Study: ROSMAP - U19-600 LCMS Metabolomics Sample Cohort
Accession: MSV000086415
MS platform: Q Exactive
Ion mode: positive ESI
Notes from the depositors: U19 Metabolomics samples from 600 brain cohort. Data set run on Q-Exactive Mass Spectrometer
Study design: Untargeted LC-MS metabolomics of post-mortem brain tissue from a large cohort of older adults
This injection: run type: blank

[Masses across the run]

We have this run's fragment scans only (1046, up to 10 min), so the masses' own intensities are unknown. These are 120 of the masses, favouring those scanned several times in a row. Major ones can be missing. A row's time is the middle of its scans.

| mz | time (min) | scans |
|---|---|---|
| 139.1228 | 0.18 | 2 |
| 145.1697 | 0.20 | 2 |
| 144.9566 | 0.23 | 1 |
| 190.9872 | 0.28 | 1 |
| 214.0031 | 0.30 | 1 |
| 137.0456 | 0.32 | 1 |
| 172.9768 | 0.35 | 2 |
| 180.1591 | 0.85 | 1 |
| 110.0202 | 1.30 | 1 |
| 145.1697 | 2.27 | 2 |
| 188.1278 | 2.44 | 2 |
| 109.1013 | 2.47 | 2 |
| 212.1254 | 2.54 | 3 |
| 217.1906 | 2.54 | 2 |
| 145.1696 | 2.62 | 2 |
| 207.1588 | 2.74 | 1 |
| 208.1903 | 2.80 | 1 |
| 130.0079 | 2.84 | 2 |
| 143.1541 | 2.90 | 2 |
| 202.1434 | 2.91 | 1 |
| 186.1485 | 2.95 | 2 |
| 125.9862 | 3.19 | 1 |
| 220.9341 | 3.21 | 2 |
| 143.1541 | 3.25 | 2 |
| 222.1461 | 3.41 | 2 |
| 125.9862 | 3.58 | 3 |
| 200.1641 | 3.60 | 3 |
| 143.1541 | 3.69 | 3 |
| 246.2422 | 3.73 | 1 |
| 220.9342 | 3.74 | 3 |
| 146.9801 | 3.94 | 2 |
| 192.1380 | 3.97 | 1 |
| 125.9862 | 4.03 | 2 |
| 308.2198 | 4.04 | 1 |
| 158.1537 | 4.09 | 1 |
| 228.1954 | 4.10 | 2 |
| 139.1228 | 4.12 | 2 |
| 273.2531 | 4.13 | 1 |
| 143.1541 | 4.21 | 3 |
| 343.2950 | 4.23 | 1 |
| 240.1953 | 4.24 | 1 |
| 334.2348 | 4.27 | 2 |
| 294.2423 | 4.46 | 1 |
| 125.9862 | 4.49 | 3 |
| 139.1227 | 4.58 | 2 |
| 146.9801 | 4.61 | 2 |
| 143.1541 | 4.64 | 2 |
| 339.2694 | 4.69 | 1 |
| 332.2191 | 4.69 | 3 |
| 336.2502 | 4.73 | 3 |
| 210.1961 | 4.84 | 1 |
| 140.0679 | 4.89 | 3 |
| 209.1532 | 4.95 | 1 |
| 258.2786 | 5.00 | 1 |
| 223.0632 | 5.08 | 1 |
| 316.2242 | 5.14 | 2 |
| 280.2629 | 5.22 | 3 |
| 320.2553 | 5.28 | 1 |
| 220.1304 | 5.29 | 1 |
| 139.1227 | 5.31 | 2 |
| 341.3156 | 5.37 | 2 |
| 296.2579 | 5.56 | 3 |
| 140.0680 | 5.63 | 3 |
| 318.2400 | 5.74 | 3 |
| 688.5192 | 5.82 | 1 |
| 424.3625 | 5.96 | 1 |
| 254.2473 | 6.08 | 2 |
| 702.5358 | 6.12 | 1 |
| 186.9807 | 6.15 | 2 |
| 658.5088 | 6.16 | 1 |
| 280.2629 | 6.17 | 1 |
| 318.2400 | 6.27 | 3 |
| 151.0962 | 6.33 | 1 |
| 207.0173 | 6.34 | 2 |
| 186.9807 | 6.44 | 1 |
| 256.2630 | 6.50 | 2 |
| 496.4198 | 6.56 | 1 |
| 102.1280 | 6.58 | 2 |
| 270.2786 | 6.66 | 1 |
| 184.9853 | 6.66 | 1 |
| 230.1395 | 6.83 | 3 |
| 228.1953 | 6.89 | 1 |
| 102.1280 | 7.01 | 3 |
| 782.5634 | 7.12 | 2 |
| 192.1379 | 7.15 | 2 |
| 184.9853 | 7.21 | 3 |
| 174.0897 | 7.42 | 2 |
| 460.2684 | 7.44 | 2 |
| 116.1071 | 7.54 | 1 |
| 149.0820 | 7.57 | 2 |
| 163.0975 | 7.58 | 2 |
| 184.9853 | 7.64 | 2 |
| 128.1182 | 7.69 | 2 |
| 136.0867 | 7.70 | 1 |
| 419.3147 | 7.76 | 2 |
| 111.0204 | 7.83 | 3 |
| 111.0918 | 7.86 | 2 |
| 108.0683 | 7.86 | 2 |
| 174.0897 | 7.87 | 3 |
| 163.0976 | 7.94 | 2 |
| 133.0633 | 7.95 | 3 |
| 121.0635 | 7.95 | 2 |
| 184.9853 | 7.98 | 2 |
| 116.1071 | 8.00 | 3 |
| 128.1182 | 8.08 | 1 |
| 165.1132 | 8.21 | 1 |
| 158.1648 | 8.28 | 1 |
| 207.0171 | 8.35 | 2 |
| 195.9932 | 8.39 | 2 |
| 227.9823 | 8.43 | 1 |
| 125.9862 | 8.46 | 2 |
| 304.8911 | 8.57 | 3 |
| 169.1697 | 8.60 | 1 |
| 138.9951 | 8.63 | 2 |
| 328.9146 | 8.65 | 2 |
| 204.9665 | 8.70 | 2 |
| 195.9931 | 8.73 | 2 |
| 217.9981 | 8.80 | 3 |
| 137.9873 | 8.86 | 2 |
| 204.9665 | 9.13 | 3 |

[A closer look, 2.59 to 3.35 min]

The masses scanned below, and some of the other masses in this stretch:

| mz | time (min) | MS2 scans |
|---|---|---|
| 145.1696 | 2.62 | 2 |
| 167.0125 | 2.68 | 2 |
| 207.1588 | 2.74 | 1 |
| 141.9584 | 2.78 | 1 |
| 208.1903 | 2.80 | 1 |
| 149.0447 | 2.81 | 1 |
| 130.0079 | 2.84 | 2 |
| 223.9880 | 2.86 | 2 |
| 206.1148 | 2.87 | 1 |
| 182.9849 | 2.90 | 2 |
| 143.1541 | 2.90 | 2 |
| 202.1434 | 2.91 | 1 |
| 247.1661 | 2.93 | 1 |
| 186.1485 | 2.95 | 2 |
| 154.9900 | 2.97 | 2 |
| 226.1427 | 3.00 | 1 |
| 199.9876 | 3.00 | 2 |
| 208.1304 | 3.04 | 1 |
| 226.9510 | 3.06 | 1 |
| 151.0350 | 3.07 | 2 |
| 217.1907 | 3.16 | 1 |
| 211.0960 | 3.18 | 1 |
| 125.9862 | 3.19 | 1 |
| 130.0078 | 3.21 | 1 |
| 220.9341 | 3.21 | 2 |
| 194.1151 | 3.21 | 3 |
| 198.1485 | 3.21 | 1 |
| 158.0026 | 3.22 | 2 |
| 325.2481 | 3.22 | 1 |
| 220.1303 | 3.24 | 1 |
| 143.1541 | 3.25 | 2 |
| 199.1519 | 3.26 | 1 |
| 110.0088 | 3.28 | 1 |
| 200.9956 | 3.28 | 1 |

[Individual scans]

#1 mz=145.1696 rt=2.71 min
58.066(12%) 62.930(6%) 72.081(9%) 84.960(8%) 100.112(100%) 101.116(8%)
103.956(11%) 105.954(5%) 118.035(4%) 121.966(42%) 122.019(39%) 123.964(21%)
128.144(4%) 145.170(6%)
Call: C8H21N2+; most likely C8H20N2 as [M+H]+. No structure assigned. Some main peaks are unassigned, so the spectrum may be mixed.

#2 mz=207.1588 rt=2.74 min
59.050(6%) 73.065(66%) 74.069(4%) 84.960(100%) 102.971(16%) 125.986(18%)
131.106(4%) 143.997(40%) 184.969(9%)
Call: C10H23O4+; most likely C10H22O4 as [M+H]+. No structure assigned. Some main peaks are unassigned, so the spectrum may be mixed.

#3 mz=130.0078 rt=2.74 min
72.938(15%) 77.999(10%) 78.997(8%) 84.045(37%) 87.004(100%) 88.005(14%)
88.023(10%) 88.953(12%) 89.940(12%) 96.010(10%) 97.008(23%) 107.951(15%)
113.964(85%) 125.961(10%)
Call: No confident formula. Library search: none.

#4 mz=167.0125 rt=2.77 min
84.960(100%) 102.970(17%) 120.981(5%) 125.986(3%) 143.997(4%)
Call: Reads as inorganic or metal-containing ion.

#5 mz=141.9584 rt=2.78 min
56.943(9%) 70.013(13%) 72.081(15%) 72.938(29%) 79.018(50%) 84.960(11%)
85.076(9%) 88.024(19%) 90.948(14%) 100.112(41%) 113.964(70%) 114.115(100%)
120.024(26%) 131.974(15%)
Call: Reads as iron adduct ion (FeC3H4NO2+). A better scan would help confirm this.

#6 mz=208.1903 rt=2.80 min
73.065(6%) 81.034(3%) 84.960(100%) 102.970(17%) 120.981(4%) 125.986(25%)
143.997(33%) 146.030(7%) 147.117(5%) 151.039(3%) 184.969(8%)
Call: Tentative composition C10H26NO3+. This ion alone may not settle the call. Some main peaks are unassigned, so the spectrum may be mixed.

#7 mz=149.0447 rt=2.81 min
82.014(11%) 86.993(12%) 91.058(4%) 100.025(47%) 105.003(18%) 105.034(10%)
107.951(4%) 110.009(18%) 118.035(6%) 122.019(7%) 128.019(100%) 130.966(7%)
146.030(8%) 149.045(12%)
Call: Reads as magnesium adduct ion (MgC7H9O2+).

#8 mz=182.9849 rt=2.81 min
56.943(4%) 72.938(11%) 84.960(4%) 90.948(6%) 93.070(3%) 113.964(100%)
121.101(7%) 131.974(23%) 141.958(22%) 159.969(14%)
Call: Reads as inorganic or metal-containing ion.

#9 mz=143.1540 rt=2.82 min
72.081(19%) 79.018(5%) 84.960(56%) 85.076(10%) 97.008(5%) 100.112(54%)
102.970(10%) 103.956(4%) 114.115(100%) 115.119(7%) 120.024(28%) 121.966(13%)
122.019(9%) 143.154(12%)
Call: C8H19N2+; most likely C8H18N2 as [M+H]+. No structure assigned.
Peak formulas, by exact mass: 143.154: C8H19N2+ (precursor); 100.112: C6H14N+ loss of C2H5N; 85.076: C4H9N2+ loss of C4H10; 72.081: C4H10N+ loss of C4H9N

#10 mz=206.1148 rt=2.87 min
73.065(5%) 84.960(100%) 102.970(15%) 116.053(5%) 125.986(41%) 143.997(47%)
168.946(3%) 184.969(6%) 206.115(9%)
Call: Ion formula C10H17NNaO2+; adduct and structure open. This ion alone may not settle the call. Some main peaks are unassigned, so the spectrum may be mixed.

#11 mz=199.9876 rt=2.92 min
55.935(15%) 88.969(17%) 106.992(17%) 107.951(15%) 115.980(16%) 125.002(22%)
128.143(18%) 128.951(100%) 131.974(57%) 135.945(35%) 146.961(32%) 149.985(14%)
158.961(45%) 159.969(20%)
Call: Reads as inorganic or metal-containing ion.

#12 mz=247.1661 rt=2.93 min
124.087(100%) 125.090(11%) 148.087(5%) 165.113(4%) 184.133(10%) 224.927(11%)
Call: Tentative composition C12H19N6+.
Peak formulas, by exact mass: 165.113: C8H13N4+ loss of C4H6N2; 148.087: C8H10N3+ loss of C4H9N3; 124.087: C6H10N3+ loss of C6H9N3

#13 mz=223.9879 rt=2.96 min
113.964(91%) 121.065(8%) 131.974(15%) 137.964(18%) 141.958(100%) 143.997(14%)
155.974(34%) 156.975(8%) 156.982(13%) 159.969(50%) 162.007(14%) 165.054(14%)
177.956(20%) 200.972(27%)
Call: Reads as inorganic or metal-containing ion.

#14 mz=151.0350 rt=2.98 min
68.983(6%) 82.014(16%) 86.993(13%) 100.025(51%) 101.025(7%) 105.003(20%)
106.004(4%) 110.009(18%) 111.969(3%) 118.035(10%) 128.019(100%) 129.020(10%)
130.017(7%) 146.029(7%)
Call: Reads as magnesium adduct ion (MgC5H7N2O2+).

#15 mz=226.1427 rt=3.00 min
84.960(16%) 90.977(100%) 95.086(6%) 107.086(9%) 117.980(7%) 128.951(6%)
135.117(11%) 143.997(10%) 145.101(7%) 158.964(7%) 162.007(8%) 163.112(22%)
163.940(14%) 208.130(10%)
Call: No confident formula. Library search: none.

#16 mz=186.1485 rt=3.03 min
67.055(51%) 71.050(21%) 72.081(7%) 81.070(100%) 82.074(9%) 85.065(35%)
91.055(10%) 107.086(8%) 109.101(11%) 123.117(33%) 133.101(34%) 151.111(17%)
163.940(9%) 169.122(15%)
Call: C10H20NO2+; most likely C10H16O2 as [M+NH4]+. No structure assigned.
Peak formulas, by exact mass: 169.122: C10H17O2+ loss of NH3; 151.111: C10H15O+ loss of H2O + NH3; 133.101: C10H13+ loss of 2 H2O + NH3; 123.117: C9H15+ loss of CH5NO2; 109.101: C8H13+ loss of C2H7NO2; 107.086: C8H11+; 91.055: C7H7+; 85.065: C5H9O+ loss of C5H11NO; 81.070: C6H9+ loss of C4H11NO2; 71.050: C4H7O+ loss of C6H13NO; 67.055: C5H7+ loss of C5H13NO2

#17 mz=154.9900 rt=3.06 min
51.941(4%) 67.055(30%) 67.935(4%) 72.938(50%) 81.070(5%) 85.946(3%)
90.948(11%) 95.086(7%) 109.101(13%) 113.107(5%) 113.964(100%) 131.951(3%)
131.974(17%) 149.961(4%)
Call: Reads as iron adduct ion (FeC4H7N2O+).

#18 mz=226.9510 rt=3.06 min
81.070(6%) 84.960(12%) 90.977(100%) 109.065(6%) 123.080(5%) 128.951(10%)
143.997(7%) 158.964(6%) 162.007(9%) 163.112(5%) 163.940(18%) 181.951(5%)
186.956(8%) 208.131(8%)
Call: Reads as salt cluster ion.

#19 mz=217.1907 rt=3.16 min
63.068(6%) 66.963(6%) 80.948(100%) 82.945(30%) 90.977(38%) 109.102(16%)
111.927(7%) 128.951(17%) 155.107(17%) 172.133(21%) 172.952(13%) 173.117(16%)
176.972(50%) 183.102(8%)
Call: Tentative composition C11H25N2O2+. This ion alone may not settle the call. Some main peaks are unassigned, so the spectrum may be mixed.

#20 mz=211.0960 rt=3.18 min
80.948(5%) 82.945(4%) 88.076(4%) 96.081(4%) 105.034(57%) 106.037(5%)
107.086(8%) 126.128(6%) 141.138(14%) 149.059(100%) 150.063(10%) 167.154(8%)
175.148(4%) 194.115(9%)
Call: C11H15O4+; most likely C11H14O4 as [M+H]+. No structure assigned. A better scan would help confirm this.
Peak formulas, by exact mass: 149.059: C9H9O2+ loss of C2H6O2; 107.086: C8H11+ loss of C3H4O4; 105.034: C7H5O+ loss of C4H10O3
Possible structures for C11H14O4 [M+H]+ (probability): 2-(2-Hydroxyethoxy)ethyl benzoate, O=C(OCCOCCO)c1ccccc1 (0.34); 2-(methoxymethoxy)ethyl benzoate, COCOCCOC(=O)c1ccccc1 (0.18); none of these (0.48)

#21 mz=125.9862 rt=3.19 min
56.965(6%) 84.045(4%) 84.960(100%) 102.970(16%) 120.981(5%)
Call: Reads as calcium adduct ion (CaC3H4NO2+).

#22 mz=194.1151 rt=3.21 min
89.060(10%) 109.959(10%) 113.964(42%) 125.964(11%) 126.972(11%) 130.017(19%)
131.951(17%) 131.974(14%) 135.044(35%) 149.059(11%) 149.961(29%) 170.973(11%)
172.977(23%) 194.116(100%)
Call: Reads as inorganic or metal-containing ion. A better scan would help confirm this.

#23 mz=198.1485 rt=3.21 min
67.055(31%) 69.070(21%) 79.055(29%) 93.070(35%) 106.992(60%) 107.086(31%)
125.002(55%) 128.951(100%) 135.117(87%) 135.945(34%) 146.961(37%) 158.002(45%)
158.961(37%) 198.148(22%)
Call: Tentative composition C11H20NO2+. A better scan would help confirm this. Some main peaks are unassigned, so the spectrum may be mixed.

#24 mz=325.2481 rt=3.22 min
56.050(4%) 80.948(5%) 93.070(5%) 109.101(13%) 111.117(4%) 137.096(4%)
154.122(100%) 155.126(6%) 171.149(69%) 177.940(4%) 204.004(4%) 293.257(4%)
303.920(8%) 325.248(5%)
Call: C18H33N2O3+; most likely C18H32N2O3 as [M+H]+. No structure assigned.
Peak formulas, by exact mass: 325.248: C18H33N2O3+ (precursor); 171.149: C9H19N2O+ loss of C9H14O2; 154.122: C9H16NO+ loss of C9H17NO2; 137.096: C9H13O+ loss of C9H20N2O2; 111.117: C8H15+; 109.101: C8H13+; 93.070: C7H9+; 56.050: C3H6N+

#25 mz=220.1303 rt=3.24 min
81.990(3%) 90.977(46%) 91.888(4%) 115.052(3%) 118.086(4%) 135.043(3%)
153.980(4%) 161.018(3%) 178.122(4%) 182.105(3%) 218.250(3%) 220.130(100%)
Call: Reads as inorganic or metal-containing ion. A better scan would help confirm this.

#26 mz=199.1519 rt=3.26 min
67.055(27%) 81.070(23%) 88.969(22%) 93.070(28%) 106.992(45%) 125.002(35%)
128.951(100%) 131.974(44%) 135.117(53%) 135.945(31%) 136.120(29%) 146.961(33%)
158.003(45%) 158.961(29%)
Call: Tentative composition C11H20NO2+. The selected precursor is its M+1 isotope peak.

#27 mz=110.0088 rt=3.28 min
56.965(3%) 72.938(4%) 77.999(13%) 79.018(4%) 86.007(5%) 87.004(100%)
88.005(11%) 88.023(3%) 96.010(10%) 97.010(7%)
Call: Reads as magnesium adduct ion (MgC3H4NO2+).

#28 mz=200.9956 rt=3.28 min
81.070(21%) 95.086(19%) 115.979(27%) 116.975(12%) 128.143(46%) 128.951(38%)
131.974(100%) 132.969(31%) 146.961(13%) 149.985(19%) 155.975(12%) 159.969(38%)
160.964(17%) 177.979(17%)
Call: Reads as inorganic or metal-containing ion.

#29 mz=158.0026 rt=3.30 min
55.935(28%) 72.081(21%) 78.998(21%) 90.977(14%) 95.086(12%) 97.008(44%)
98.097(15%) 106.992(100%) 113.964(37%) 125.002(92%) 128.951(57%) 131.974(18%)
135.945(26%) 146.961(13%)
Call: No confident formula. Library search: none.

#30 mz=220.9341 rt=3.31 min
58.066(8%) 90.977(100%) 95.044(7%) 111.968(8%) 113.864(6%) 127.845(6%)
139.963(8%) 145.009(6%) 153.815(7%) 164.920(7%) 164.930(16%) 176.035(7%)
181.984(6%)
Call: Reads as inorganic or metal-containing ion. A better scan would help confirm this.

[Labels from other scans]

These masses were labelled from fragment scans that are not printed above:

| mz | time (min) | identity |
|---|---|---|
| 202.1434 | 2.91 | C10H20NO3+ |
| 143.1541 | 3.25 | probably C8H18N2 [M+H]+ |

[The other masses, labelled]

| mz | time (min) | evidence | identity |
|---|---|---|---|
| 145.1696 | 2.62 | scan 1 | probably C8H20N2 [M+H]+ (the spectrum may be mixed) |
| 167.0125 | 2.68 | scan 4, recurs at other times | probably an inorganic or metal-containing ion (perhaps background, or a peak's tail) |
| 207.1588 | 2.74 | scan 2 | probably C10H22O4 [M+H]+ (the spectrum may be mixed) |
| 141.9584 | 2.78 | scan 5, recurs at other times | probably an iron adduct ion (perhaps background, or a peak's tail) |
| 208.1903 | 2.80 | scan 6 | tentatively C10H26NO3+ (the spectrum may be mixed) |
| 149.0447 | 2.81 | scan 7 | probably a magnesium adduct ion |
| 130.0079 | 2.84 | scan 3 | not assigned |
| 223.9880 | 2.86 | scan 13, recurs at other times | probably an inorganic or metal-containing ion (perhaps background, or a peak's tail) |
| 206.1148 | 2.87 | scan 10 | probably C10H17NNaO2+ (the spectrum may be mixed) |
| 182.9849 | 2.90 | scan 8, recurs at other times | probably an inorganic or metal-containing ion (perhaps background, or a peak's tail) |
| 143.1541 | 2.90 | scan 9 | probably C8H18N2 [M+H]+ |
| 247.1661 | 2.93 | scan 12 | tentatively C12H19N6+ |
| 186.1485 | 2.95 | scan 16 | probably C10H16O2 [M+NH4]+ |
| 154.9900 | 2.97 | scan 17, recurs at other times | probably an iron adduct ion (perhaps background, or a peak's tail) |
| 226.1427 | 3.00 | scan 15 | not assigned |
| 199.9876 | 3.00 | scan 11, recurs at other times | probably an inorganic or metal-containing ion (perhaps background, or a peak's tail) |
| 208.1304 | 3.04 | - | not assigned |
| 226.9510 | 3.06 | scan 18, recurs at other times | probably a salt cluster ion (perhaps background, or a peak's tail) |
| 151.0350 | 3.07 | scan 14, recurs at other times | probably a magnesium adduct ion (perhaps background, or a peak's tail) |
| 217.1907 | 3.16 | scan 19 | tentatively C11H25N2O2+ (the spectrum may be mixed) |
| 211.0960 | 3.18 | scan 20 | probably C11H14O4 [M+H]+ |
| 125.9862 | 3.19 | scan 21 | probably a calcium adduct ion |
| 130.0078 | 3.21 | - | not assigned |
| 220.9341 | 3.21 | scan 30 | probably an inorganic or metal-containing ion |
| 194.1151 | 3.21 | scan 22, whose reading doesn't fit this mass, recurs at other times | not assigned (perhaps background, or a peak's tail) |
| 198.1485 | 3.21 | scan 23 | tentatively C11H20NO2+ (the spectrum may be mixed) |
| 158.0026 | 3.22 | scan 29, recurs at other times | not assigned (perhaps background, or a peak's tail) |
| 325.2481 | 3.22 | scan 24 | probably C18H32N2O3 [M+H]+ |
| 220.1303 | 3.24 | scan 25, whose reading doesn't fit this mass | not assigned |
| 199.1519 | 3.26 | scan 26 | perhaps an isotope peak of C11H20NO2+ |
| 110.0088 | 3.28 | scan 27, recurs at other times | probably a magnesium adduct ion (perhaps background, or a peak's tail) |
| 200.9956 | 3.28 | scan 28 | probably an inorganic or metal-containing ion |